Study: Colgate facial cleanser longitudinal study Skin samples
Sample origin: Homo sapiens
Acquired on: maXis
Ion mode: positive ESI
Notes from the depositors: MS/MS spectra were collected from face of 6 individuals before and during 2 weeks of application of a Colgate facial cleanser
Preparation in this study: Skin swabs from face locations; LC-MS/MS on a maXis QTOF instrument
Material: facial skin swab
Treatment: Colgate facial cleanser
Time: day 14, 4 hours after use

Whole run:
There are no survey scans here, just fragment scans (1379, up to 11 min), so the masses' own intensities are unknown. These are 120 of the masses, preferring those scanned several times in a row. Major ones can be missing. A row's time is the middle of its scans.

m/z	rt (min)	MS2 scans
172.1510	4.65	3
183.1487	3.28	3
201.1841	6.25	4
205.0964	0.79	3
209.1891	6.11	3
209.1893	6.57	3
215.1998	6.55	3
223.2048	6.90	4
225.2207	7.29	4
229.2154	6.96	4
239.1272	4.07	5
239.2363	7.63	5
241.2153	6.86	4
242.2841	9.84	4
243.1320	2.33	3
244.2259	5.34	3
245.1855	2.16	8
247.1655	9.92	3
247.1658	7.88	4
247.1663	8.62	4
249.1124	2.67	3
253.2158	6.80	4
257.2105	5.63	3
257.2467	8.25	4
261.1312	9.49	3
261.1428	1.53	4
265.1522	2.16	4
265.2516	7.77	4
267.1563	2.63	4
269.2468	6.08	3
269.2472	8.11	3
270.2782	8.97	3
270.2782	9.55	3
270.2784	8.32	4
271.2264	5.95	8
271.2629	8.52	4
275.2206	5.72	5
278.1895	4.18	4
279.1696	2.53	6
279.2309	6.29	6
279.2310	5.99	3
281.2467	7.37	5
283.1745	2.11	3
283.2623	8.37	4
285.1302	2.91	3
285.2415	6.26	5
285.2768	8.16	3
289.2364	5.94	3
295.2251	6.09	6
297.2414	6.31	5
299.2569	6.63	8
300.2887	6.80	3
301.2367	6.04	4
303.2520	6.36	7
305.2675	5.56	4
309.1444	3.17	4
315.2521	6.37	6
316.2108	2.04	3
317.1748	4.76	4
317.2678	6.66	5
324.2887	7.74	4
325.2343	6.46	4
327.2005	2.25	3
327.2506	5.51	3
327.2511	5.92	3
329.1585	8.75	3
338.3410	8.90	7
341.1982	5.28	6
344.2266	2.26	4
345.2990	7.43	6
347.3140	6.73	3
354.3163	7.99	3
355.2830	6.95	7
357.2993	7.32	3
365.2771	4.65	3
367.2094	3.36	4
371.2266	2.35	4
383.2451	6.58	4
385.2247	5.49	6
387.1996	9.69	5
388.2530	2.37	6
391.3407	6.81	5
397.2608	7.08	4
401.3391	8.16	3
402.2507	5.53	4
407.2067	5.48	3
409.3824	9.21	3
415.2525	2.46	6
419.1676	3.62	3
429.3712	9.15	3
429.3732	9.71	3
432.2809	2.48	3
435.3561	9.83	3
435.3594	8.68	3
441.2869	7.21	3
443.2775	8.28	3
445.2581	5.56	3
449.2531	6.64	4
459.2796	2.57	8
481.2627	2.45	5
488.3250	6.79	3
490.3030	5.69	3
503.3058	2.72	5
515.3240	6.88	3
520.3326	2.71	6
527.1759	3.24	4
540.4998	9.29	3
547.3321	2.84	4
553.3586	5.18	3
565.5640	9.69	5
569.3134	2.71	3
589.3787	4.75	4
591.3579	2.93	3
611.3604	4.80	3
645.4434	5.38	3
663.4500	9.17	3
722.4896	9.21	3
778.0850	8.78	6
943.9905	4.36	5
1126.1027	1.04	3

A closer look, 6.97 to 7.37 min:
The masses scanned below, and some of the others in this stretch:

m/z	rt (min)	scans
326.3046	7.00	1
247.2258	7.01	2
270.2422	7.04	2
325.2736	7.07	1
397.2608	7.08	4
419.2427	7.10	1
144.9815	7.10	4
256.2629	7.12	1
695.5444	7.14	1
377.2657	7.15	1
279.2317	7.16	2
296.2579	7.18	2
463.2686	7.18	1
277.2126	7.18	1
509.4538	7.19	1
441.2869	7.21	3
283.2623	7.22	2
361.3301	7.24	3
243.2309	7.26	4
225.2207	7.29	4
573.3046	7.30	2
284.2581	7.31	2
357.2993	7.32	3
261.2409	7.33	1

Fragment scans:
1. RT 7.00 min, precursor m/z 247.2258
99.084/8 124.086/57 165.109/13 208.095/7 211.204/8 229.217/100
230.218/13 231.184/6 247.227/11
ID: Ion formula probably C14H31O3+. This scan alone may not settle the call.
Assigned peaks:
m/z 247.227 C14H31O3+ precursor
m/z 229.217 C14H29O2+ (H2O lost)
m/z 211.204 C14H27O+ (2 H2O lost)

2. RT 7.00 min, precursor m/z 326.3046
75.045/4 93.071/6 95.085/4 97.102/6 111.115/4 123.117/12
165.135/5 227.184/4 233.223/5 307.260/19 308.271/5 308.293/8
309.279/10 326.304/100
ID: The ion is C20H40NO2+.

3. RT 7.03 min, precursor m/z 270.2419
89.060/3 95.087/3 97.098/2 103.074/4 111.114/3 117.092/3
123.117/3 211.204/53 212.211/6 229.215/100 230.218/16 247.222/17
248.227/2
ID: Ion formula probably C16H32NO2+.
Assigned peaks:
m/z 229.215 C14H29O2+ (C2H3N lost)
m/z 211.204 C14H27O+ (C2H5NO lost)

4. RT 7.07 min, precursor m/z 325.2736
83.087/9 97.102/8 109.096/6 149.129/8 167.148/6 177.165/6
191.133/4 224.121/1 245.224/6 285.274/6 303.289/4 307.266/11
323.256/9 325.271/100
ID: C20H37O3+; most likely C20H36O3 as [M+H]+. No structure assigned.

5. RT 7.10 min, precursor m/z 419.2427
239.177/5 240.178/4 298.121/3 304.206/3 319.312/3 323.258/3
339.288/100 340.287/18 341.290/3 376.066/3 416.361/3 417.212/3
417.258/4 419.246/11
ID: C19H40NaO6S+; most likely C19H40O6S as [M+Na]+. No structure assigned. This scan alone may not settle the call.
Assigned peaks:
m/z 419.246 C19H40NaO6S+ precursor
m/z 339.288 C19H40NaO3+ (SO3 lost)
Structure candidates for C19H40O6S [M+Na]+, most likely first:
2-(2-pentadecoxyethoxy)ethyl hydrogen sulfate, CCCCCCCCCCCCCCCOCCOCCOS(=O)(=O)O, p=0.18
1,3-bis(2-ethylhexoxy)propan-2-yl hydrogen sulfate, CCCCC(CC)COCC(COCC(CC)CCCC)OS(=O)(=O)O, p=0.06
[(2R)-3-hexadecoxy-2-hydroxypropyl] hydrogen sulfate, CCCCCCCCCCCCCCCCOCC(O)COS(=O)(=O)O, p=0.05
1,3-bis(6-methylheptoxy)propan-2-yl hydrogen sulfate, CC(C)CCCCCOCC(COCCCCCC(C)C)OS(=O)(=O)O, p=0.05
other, p=0.66

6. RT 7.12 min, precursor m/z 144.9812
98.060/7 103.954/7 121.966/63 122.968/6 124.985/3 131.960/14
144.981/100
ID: Reads as inorganic or metal-containing ion.

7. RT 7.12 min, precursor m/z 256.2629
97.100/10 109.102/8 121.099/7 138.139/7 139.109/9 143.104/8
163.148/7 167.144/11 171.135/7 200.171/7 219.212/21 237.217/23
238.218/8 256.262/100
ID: Ion formula probably C16H34NO+.

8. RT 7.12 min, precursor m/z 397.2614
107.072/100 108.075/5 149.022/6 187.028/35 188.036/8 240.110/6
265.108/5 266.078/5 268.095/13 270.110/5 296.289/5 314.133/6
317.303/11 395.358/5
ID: Elutes with scan 5, and the two masses fit one molecule, C19H40O6S, as [M+Na]+ there and [M+H]+ here. That would make the ion C19H41O6S+.

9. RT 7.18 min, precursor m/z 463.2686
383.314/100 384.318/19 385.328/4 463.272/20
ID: Likely 2-[2-(2-pentadecoxyethoxy)ethoxy]ethyl hydrogen sulfate, CCCCCCCCCCCCCCCOCCOCCOCCOS(=O)(=O)O or a close isomer (C21H44O7S, [M+Na]+). Likely class: Organic sulfuric acids and derivatives.
Assigned peaks:
m/z 463.272 C21H44NaO7S+ precursor
m/z 383.314 C21H44NaO4+ (SO3 lost)

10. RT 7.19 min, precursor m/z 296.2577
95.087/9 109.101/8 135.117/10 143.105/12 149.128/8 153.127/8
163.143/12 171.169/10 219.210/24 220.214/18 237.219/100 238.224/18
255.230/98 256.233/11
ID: Ion formula probably C18H34NO2+. This scan alone may not settle the call.
Assigned peaks:
m/z 255.230 C16H31O2+ (C2H3N lost)
m/z 237.219 C16H29O+ (C2H5NO lost)
m/z 219.210 C16H27+ (C2H7NO2 lost)
m/z 153.127 C10H17O+ (C8H17NO lost)
m/z 135.117 C10H15+ (C8H19NO2 lost)
m/z 109.101 C8H13+ (C10H21NO2 lost)

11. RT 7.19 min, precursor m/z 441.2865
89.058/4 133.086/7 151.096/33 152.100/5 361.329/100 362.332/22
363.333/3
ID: Appears at about the same time as scan 9, and the two masses fit one molecule, C21H44O7S, as [M+Na]+ there and [M+H]+ here. [M+H]+ of C21H44O7S; a weak lead is 2-[2-(2-pentadecoxyethoxy)ethoxy]ethyl hydrogen sulfate, CCCCCCCCCCCCCCCOCCOCCOCCOS(=O)(=O)O or something close to it. This scan alone may not settle the call.
Assigned peaks:
m/z 361.329 C21H45O4+ (SO3 lost)
m/z 151.096 C6H15O4+
m/z 133.086 C6H13O3+

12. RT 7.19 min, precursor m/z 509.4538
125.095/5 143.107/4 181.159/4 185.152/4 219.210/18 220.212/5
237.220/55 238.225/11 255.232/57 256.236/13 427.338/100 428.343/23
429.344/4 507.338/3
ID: The ion is C32H61O4+. Much of the strong signal is not assigned to this ion.

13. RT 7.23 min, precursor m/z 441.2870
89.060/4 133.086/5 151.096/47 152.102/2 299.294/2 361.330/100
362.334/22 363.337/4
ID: Appears at about the same time as scan 9, and together they fit one molecule, C21H44O7S, as [M+Na]+ there and [M+H]+ here. [M+H]+ of C21H44O7S; a weak lead is 2-[2-(2-pentadecoxyethoxy)ethoxy]ethyl hydrogen sulfate, CCCCCCCCCCCCCCCOCCOCCOCCOS(=O)(=O)O or something close to it.
Assigned peaks:
m/z 361.330 C21H45O4+ (SO3 lost)
m/z 151.096 C6H15O4+
m/z 133.086 C6H13O3+
m/z 89.060 C4H9O2+

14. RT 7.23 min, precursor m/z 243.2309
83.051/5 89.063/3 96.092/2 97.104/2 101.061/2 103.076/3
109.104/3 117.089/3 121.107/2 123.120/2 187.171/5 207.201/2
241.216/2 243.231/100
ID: C15H31O2+; most likely C15H30O2 as [M+H]+. No structure assigned.

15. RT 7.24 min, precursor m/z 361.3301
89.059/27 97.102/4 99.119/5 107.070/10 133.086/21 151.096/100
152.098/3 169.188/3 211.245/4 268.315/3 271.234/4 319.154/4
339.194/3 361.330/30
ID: [M+H]+ of C21H44O4; a weak lead is 2-[2-(2-pentadecoxyethoxy)ethoxy]ethanol, CCCCCCCCCCCCCCCOCCOCCOCCO or something close to it. Likely class: Organooxygen compounds.
Assigned peaks:
m/z 361.330 C21H45O4+ precursor
m/z 151.096 C6H15O4+
m/z 107.070 C4H11O3+
m/z 97.102 C7H13+

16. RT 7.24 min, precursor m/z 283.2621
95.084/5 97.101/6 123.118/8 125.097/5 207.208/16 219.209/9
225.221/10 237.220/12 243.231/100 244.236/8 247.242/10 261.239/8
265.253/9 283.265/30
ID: The ion is C18H35O2+. Likely class: Fatty Acyls.
Assigned peaks:
m/z 283.265 C18H35O2+ precursor
m/z 265.253 C18H33O+ (H2O lost)
m/z 247.242 C18H31+ (2 H2O lost)
m/z 243.231 C15H31O2+ (C3H4 lost)
m/z 237.220 C16H29O+ (C2H6O lost)
m/z 225.221 C15H29O+ (C3H6O lost)
m/z 219.209 C16H27+
m/z 125.097 C8H13O+ (C10H22O lost)
m/z 97.101 C7H13+ (C11H22O2 lost)
m/z 95.084 C7H11+ (C11H24O2 lost)

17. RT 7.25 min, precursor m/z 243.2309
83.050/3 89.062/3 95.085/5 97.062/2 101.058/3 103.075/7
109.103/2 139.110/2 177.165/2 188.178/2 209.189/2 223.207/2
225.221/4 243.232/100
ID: Probably FA 15:0, C15H30O2, as [M+H]+.

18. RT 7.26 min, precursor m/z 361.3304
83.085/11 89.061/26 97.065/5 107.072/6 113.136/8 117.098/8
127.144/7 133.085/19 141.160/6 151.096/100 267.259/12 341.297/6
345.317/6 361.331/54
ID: C21H45O4+; most likely C21H44O4 as [M+H]+. No structure assigned. This scan alone may not settle the call.
Assigned peaks:
m/z 361.331 C21H45O4+ precursor
m/z 151.096 C6H15O4+
m/z 97.065 C6H9O+
m/z 83.085 C6H11+
Structure candidates for C21H44O4 [M+H]+, most likely first:
2-[2-(2-pentadecoxyethoxy)ethoxy]ethanol, CCCCCCCCCCCCCCCOCCOCCOCCO, p=0.35
2-[2-[2-(2-methyltetradecan-3-yloxy)ethoxy]ethoxy]ethanol, CCCCCCCCCCCC(OCCOCCOCCO)C(C)C, p=0.03
1-[2-[2-(2-pentoxyethoxy)ethoxy]ethoxy]decane, CCCCCCCCCCOCCOCCOCCOCCCCC, p=0.03
other, p=0.59

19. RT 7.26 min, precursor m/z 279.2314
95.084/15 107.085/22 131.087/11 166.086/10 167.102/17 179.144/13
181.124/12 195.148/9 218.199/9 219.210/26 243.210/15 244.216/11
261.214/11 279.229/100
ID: The ion is C18H31O2+.

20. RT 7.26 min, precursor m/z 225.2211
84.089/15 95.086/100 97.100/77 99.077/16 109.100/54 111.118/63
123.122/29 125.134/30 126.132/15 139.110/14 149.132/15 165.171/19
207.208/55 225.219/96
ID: C15H29O+; most likely C15H28O as [M+H]+. No structure assigned. This scan alone may not settle the call.
Assigned peaks:
m/z 225.219 C15H29O+ precursor
m/z 111.118 C8H15+ (C7H14O lost)
m/z 109.100 C8H13+ (C7H16O lost)
m/z 97.100 C7H13+ (C8H16O lost)
m/z 95.086 C7H11+ (C8H18O lost)

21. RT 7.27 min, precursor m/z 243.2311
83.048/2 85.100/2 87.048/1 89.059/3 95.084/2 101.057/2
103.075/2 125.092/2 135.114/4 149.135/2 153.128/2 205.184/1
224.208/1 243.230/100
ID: The ion is C15H31O2+.

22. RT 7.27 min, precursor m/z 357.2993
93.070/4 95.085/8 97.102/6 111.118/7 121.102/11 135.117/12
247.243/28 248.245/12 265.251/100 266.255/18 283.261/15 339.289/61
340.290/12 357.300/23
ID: Tentative: MG 18:1 (C21H40O4, [M+H]+). Class: monoacylglycerol.
Assigned peaks:
m/z 357.300 C21H41O4+ precursor
m/z 339.289 C21H39O3+ (H2O lost)
m/z 283.261 C18H35O2+ (C3H6O2 lost)
m/z 265.251 C18H33O+ (C3H8O3 lost)
m/z 247.243 C18H31+
m/z 135.117 C10H15+
m/z 121.102 C9H13+
m/z 111.118 C8H15+
m/z 97.102 C7H13+
m/z 95.085 C7H11+
m/z 93.070 C7H9+

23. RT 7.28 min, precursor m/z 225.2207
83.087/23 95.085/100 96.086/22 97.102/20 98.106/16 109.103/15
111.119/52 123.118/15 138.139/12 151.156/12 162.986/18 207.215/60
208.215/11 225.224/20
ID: The ion is C15H29O+. This scan alone may not settle the call. Much of the strong signal is not assigned to this ion.

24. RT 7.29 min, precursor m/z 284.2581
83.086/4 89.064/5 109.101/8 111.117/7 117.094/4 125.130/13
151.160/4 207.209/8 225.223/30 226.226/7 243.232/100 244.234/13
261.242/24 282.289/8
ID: Ion formula probably C17H34NO2+. Another ion of the same compound would help confirm this.
Assigned peaks:
m/z 243.232 C15H31O2+ (C2H3N lost)
m/z 207.209 C15H27+ (C2H7NO2 lost)
m/z 111.117 C8H15+ (C9H19NO2 lost)
m/z 109.101 C8H13+ (C9H21NO2 lost)

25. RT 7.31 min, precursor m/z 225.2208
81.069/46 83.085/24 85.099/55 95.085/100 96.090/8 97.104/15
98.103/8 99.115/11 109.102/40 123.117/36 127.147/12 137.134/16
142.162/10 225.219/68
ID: The ion is C15H29O+.
Assigned peaks:
m/z 225.219 C15H29O+ precursor
m/z 127.147 C9H19+ (C6H10O lost)
m/z 123.117 C9H15+ (C6H14O lost)
m/z 109.102 C8H13+ (C7H16O lost)
m/z 95.085 C7H11+ (C8H18O lost)
m/z 83.085 C6H11+ (C9H18O lost)
m/z 81.069 C6H9+ (C9H20O lost)

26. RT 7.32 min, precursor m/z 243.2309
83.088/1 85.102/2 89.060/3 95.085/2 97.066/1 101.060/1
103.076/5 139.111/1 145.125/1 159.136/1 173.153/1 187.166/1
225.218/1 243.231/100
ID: C15H31O2+; most likely C15H30O2 as [M+H]+. No structure assigned. Likely class: Fatty Acyls.
Assigned peaks:
m/z 243.231 C15H31O2+ precursor
m/z 173.153 C10H21O2+ (C5H10 lost)
m/z 103.076 C5H11O2+ (C10H20 lost)
m/z 101.060 C5H9O2+ (C10H22 lost)
m/z 95.085 C7H11+
m/z 85.102 C6H13+ (C9H18O2 lost)
Structure candidates for C15H30O2 [M+H]+, most likely first:
Pentadecanoic acid, CCCCCCCCCCCCCCC(=O)O, p=0.21
Methyl tetradecanoate, CCCCCCCCCCCCCC(=O)OC, p=0.06
other, p=0.73

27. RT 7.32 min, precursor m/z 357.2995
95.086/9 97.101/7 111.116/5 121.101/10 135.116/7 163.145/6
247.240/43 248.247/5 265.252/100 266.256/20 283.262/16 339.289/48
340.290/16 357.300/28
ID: Level 3: C21H40O4 | [M+H]+ | MG 18:1 or isomer. The chain is known only by its carbons and double bonds.
Assigned peaks:
m/z 357.300 C21H41O4+ precursor
m/z 339.289 C21H39O3+ (H2O lost)
m/z 283.262 C18H35O2+ (C3H6O2 lost)
m/z 265.252 C18H33O+ (C3H8O3 lost)
m/z 247.240 C18H31+
m/z 135.116 C10H15+
m/z 121.101 C9H13+
m/z 111.116 C8H15+
m/z 97.101 C7H13+
m/z 95.086 C7H11+

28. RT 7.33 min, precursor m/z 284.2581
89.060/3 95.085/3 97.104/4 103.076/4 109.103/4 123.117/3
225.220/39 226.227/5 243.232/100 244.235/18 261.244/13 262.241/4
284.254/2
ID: The ion is C17H34NO2+.
Assigned peaks:
m/z 243.232 C15H31O2+ (C2H3N lost)
m/z 225.220 C15H29O+ (C2H5NO lost)

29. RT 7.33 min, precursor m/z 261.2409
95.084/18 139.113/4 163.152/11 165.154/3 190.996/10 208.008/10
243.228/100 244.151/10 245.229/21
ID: Ion formula probably C15H33O3+. This scan alone may not settle the call.

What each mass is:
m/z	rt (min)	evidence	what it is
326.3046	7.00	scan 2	probably C20H40NO2+
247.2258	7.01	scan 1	tentatively C14H31O3+
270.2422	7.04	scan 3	tentatively C16H32NO2+
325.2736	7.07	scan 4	probably C20H36O3 [M+H]+
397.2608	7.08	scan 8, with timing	probably [M+H]+ of the molecule that gives 419.2427 (C19H40O6S)
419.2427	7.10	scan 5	probably C19H40O6S [M+Na]+
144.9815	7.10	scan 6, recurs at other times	probably an inorganic or metal-containing ion (perhaps background, or a peak's tail)
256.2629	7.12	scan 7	tentatively C16H34NO+
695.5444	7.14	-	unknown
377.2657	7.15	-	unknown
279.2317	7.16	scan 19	probably C18H31O2+
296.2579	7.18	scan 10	tentatively C18H34NO2+
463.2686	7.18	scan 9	likely 2-[2-(2-pentadecoxyethoxy)ethoxy]ethyl hydrogen sulfate or an isomer, C21H44O7S [M+Na]+, usually a lab contaminant
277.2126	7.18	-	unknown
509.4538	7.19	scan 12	probably C32H61O4+ (the spectrum may be mixed)
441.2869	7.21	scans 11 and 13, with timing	probably [M+H]+ of the molecule that gives 463.2686 (C21H44O7S), usually a lab contaminant
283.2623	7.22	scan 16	C18H35O2+
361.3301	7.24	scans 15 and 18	tentatively 2-[2-(2-pentadecoxyethoxy)ethoxy]ethanol or an isomer, C21H44O4 [M+H]+, usually a lab contaminant
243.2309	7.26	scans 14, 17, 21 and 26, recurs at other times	likely FA 15:0, C15H30O2 [M+H]+ (perhaps background, or a peak's tail)
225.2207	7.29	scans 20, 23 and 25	probably C15H28O [M+H]+
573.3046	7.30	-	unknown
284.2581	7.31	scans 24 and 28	tentatively C17H34NO2+
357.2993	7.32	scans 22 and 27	tentatively MG 18:1 or an isomer, C21H40O4 [M+H]+
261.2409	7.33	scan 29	tentatively C15H33O3+

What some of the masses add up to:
- At 7.10 min, 2 masses probably come from one molecule, C19H40O6S: 419.2427 [M+Na]+ and 397.2608 [M+H]+.
- At 7.18 min, 2 masses probably come from one molecule, likely 2-[2-(2-pentadecoxyethoxy)ethoxy]ethyl hydrogen sulfate or an isomer (C21H44O7S), usually a lab contaminant: 463.2686 [M+Na]+ and 441.2869 [M+H]+.